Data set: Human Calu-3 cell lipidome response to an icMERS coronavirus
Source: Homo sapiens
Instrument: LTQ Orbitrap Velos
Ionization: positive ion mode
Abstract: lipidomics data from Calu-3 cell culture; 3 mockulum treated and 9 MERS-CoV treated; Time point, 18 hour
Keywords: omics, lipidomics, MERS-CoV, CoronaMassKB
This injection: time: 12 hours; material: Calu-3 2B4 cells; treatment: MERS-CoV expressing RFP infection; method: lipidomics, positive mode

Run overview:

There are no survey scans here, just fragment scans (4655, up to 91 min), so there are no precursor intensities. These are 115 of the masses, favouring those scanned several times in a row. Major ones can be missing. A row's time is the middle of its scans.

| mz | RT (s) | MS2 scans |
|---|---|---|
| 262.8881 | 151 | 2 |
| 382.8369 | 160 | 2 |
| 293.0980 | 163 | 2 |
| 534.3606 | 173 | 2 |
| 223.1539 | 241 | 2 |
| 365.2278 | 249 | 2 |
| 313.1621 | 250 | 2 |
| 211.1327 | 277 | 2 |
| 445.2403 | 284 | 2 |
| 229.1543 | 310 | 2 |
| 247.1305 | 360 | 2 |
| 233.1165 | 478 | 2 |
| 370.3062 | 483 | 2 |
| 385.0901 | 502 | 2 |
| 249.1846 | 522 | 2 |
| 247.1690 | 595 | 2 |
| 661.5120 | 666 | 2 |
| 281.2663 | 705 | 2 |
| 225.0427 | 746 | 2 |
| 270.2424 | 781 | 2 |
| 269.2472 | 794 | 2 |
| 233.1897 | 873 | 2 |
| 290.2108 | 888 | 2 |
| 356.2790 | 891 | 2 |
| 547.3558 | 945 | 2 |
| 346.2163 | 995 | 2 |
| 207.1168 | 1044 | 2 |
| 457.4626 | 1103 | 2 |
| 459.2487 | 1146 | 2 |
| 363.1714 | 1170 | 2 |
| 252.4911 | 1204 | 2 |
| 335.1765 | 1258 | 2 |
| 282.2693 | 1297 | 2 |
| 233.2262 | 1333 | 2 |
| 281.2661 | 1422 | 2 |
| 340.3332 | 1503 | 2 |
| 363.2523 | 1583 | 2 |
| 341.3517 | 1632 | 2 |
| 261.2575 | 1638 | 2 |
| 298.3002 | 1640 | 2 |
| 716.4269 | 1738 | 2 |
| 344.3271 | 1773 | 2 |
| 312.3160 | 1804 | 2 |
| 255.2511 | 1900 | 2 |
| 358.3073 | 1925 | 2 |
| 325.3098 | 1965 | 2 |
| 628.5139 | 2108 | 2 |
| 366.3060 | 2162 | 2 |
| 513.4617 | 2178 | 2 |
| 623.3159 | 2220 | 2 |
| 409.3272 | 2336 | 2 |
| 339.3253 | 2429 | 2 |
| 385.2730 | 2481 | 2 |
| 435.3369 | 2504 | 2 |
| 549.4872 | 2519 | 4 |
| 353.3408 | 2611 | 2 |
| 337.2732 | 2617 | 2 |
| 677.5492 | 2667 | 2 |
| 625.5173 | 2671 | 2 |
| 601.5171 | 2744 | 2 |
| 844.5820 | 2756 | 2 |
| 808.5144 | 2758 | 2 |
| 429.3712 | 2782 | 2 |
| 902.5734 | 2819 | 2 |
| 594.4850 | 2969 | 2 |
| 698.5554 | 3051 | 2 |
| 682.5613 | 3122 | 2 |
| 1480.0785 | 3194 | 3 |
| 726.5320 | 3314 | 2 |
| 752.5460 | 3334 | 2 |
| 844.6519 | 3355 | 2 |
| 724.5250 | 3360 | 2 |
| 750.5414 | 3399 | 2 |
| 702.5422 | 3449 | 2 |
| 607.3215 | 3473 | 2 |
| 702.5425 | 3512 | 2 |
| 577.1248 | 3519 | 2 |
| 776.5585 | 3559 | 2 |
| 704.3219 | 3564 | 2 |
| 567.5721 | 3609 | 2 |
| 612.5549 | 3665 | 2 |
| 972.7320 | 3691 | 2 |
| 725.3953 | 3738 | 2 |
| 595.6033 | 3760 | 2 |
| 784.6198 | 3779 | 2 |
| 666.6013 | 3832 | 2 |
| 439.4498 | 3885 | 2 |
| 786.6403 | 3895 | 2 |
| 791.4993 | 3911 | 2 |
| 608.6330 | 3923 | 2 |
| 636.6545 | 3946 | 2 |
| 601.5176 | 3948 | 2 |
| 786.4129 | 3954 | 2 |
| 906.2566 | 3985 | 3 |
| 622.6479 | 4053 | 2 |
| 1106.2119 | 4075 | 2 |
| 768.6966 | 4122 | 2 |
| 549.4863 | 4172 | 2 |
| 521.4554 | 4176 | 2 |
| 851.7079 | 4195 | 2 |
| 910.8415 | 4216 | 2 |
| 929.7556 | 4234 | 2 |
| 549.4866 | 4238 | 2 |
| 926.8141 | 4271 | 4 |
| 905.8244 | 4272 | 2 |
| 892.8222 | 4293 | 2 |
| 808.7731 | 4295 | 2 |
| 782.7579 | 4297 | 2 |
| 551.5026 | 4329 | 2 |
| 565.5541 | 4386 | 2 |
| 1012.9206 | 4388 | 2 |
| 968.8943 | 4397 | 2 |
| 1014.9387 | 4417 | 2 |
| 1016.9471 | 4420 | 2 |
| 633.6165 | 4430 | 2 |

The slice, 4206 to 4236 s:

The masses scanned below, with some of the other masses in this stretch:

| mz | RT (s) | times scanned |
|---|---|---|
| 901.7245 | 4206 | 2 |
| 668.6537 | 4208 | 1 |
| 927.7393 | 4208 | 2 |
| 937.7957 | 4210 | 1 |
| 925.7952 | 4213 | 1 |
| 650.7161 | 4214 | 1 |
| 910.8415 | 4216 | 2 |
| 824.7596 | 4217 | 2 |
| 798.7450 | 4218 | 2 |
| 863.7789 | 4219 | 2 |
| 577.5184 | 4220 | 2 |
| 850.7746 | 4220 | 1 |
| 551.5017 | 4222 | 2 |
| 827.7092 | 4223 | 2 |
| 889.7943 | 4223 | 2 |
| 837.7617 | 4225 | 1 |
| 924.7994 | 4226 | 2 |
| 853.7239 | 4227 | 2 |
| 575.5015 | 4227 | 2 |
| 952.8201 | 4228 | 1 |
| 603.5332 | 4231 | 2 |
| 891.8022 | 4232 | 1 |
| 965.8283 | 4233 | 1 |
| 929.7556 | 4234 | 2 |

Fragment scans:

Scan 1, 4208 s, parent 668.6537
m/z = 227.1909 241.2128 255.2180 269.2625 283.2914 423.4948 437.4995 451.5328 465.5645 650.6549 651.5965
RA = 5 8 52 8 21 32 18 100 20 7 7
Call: Composition C42H86NO4+; not identified further. This scan alone may not settle the call.

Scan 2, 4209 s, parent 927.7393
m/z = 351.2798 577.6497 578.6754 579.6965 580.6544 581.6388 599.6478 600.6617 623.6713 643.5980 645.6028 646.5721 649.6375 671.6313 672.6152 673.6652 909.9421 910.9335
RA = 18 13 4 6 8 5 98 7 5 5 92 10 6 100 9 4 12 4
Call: Best ion formula, uncertain: C59H100NaO6+.
Annotated peaks:
  623.6713: C42H87O2+
  643.5980: C41H80NaO3+
  645.6028: C39H81O6+

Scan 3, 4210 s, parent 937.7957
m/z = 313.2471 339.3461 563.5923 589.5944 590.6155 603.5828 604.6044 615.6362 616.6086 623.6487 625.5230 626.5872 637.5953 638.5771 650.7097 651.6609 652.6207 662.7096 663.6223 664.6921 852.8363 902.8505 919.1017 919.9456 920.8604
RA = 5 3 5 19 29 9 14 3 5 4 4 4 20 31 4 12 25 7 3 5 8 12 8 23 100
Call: Best ion formula, uncertain: C59H105N2O6+. This ion alone may not settle the call.

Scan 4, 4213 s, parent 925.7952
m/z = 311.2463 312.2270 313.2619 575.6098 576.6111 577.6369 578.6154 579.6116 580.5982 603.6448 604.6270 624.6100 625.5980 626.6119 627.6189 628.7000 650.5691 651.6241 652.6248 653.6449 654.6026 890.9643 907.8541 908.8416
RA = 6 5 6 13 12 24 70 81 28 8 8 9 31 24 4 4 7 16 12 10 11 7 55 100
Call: Best ion formula, uncertain: C58H105N2O6+. This ion alone may not settle the call.

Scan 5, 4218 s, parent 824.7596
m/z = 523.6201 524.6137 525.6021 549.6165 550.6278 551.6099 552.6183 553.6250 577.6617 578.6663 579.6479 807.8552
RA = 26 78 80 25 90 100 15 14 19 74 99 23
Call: Best ion formula, uncertain: C51H100NO6+. What was isolated is the M+2 isotope of that ion.

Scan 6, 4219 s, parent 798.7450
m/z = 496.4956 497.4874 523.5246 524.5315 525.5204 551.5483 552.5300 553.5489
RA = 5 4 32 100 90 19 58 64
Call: Best ion formula, uncertain: C49H98NO6+. What was isolated is the M+2 isotope of that ion.

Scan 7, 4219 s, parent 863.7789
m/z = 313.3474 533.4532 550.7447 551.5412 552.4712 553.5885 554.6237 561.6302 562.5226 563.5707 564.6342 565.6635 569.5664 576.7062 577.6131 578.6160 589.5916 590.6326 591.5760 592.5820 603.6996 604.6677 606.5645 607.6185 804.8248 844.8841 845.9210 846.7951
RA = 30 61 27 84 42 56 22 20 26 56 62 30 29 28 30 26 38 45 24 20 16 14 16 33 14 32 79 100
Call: Best ion formula, uncertain: C53H103N2O6+. This ion alone may not settle the call.

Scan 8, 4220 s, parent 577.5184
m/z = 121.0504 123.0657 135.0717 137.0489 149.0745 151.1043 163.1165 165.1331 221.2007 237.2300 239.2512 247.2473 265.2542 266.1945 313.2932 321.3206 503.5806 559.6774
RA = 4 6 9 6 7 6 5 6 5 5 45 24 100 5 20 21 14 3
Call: Best ion formula, uncertain: C37H69O4+.

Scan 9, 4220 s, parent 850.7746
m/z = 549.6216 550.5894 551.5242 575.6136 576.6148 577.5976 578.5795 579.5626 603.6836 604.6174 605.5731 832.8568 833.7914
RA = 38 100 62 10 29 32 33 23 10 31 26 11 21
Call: Best ion formula, uncertain: C53H102NO6+. What was isolated is the M+2 isotope of that ion.

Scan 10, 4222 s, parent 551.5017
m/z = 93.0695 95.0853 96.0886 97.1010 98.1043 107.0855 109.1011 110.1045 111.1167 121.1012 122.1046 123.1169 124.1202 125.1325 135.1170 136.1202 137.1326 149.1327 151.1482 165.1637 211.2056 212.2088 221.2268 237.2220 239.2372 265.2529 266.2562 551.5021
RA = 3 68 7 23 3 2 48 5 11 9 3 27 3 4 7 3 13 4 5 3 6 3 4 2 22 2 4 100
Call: Best ion formula, uncertain: C35H67O4+. Class: Glycerolipids. This scan alone may not settle the call.
Annotated peaks:
  95.0853: C7H11+
  97.1010: C7H13+
  109.1011: C8H13+
  111.1167: C8H15+
  121.1012: C9H13+
  123.1169: C9H15+
  125.1325: C9H17+
  135.1170: C10H15+
  137.1326: C10H17+
  149.1327: C11H17+
  151.1482: C11H19+
  165.1637: C12H21+
  211.2056: C14H27O+
  221.2268: C16H29+
  239.2372: C16H31O+
  551.5021: C35H67O4+ precursor

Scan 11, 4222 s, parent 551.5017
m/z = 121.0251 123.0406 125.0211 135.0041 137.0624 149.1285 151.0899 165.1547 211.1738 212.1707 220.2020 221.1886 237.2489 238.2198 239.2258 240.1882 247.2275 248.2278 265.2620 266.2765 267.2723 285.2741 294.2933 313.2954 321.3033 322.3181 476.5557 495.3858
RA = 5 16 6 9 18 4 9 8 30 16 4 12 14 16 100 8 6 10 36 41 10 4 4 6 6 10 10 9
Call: Composition C35H67O4+; not identified further. This scan alone may not settle the call.

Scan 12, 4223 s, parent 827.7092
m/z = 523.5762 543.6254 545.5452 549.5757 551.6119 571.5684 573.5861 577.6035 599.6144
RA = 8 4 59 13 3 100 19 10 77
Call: Composition C51H96NaO6+; not identified further. This scan alone may not settle the call.

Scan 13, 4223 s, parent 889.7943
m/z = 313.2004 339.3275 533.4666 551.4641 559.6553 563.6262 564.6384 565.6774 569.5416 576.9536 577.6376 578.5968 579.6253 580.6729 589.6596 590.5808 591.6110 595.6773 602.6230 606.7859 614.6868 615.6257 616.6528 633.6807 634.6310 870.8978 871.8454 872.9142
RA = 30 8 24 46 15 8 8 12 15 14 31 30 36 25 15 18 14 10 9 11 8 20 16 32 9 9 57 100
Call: Best ion formula, uncertain: C55H105N2O6+. This ion alone may not settle the call.

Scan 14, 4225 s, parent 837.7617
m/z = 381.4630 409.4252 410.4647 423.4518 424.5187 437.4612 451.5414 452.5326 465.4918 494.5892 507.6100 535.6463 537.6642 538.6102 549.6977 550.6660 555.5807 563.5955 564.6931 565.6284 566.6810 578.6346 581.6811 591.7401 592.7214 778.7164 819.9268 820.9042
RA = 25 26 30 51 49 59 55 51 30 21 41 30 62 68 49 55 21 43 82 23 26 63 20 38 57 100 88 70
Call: Best ion formula, uncertain: C51H101N2O6+. This ion alone may not settle the call.

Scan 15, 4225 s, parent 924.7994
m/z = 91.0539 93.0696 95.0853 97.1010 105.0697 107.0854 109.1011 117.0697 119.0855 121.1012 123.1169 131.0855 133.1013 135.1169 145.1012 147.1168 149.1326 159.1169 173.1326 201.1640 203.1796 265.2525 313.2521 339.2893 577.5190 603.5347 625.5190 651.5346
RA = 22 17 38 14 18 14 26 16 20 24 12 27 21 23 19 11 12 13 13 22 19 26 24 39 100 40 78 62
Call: Lipid: TG 56:6 (C59H102O6, [M+NH4]+).
Annotated peaks:
  91.0539: C7H7+
  93.0696: C7H9+
  95.0853: C7H11+
  97.1010: C7H13+
  105.0697: C8H9+
  107.0854: C8H11+
  109.1011: C8H13+
  117.0697: C9H9+
  119.0855: C9H11+
  121.1012: C9H13+
  123.1169: C9H15+
  131.0855: C10H11+
  133.1013: C10H13+
  135.1169: C10H15+
  145.1012: C11H13+
  147.1168: C11H15+
  149.1326: C11H17+
  159.1169: C12H15+
  173.1326: C13H17+
  201.1640: C15H21+
  203.1796: C15H23+
  265.2525: C18H33O+
  313.2521: C22H33O+
  339.2893: C21H39O3+
  577.5190: C37H69O4+
  603.5347: C39H71O4+
  625.5190: C41H69O4+
  651.5346: C43H71O4+

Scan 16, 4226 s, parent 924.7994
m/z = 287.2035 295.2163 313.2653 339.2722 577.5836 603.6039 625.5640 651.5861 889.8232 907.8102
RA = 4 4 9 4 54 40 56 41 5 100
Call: Best ion formula, uncertain: C59H106NO6+. This scan alone may not settle the call.

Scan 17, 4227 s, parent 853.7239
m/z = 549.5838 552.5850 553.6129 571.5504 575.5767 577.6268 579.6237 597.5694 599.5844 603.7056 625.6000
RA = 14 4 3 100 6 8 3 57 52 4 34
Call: Composition C53H98NaO6+; not identified further. This scan alone may not settle the call.

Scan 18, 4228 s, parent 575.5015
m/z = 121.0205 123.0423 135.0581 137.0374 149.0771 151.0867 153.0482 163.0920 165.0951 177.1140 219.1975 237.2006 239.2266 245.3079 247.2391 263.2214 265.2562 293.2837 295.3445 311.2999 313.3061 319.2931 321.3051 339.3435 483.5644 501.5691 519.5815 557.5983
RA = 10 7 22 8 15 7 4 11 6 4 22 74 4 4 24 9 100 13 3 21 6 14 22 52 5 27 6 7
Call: Best ion formula, uncertain: C37H67O4+. This scan alone may not settle the call. Some main peaks are unassigned, so the spectrum may be mixed.

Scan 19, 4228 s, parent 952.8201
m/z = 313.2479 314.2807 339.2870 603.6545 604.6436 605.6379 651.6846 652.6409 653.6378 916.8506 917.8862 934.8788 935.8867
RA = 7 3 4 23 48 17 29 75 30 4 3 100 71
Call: Best ion formula, uncertain: C61H108NO6+. What was isolated is the M+2 isotope of that ion.

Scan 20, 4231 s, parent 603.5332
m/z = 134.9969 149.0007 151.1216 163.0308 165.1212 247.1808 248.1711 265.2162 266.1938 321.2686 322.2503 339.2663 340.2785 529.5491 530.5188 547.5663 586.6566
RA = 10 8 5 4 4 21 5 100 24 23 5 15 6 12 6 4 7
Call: Composition C39H71O4+; not identified further. This scan alone may not settle the call.

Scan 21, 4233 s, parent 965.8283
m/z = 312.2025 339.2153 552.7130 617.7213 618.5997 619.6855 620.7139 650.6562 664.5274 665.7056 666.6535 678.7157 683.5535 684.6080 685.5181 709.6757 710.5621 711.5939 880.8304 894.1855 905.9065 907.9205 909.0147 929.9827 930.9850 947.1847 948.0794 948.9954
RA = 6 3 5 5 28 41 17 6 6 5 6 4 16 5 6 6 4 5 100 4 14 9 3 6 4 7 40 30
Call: Best ion formula, uncertain: C61H109N2O6+. This ion alone may not settle the call.

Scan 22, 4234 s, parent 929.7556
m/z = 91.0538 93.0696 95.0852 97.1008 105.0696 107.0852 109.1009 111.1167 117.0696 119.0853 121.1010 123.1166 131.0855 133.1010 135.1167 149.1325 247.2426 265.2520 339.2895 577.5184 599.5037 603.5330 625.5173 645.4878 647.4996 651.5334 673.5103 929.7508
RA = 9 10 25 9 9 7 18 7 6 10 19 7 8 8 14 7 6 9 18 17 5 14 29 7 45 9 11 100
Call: Small ions: 149.1325 C11H17+, 135.1167 C10H15+, 133.1010 C10H13+, 131.0855 C10H11+, 123.1166 C9H15+, 121.1010 C9H13+, 119.0853 C9H11+, 117.0696 C9H9+, 111.1167 C8H15+, 109.1009 C8H13+, 107.0852 C8H11+, 105.0696 C8H9+, 97.1008 C7H13+, 95.0852 C7H11+, 93.0696 C7H9+, 91.0538 C7H7+. Commonly read as 91.0538 (benzyl or tropylium), though other structures fit. No formula scored well. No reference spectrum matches.

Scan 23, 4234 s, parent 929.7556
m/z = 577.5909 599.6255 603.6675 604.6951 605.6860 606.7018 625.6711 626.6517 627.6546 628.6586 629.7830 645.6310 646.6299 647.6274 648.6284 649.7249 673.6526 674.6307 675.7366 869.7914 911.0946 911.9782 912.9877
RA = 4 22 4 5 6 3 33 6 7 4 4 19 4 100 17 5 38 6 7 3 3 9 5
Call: Composition C59H102NaO6+; not identified further. This scan alone may not settle the call.

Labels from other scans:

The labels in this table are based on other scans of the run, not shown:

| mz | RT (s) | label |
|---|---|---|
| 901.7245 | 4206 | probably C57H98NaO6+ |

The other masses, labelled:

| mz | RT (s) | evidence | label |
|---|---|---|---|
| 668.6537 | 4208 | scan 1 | probably C42H86NO4+ |
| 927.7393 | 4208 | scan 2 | tentatively C59H100NaO6+ |
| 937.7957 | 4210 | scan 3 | tentatively C59H105N2O6+ |
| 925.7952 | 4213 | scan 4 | tentatively C58H105N2O6+ |
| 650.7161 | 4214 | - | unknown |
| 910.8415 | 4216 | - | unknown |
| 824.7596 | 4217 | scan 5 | perhaps an isotope peak of C51H100NO6+ |
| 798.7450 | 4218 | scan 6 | perhaps an isotope peak of C49H98NO6+ |
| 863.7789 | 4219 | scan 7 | tentatively C53H103N2O6+ |
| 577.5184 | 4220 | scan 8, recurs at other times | tentatively C37H69O4+ (perhaps background, or a peak's tail) |
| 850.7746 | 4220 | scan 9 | perhaps an isotope peak of C53H102NO6+ |
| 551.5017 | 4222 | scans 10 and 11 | tentatively C35H67O4+ |
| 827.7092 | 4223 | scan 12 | probably C51H96NaO6+ |
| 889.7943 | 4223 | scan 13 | tentatively C55H105N2O6+ |
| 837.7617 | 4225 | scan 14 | tentatively C51H101N2O6+ |
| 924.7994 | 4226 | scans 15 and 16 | TG 56:6, C59H102O6 [M+NH4]+ |
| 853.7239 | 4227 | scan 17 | probably C53H98NaO6+ |
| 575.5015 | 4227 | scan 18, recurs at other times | tentatively C37H67O4+ (the spectrum may be mixed) (perhaps background, or a peak's tail) |
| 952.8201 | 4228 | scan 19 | perhaps an isotope peak of C61H108NO6+ |
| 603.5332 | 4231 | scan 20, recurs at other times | probably C39H71O4+ (perhaps background, or a peak's tail) |
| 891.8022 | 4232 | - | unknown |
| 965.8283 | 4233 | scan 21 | tentatively C61H109N2O6+ |
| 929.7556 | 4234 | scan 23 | probably C59H102NaO6+ |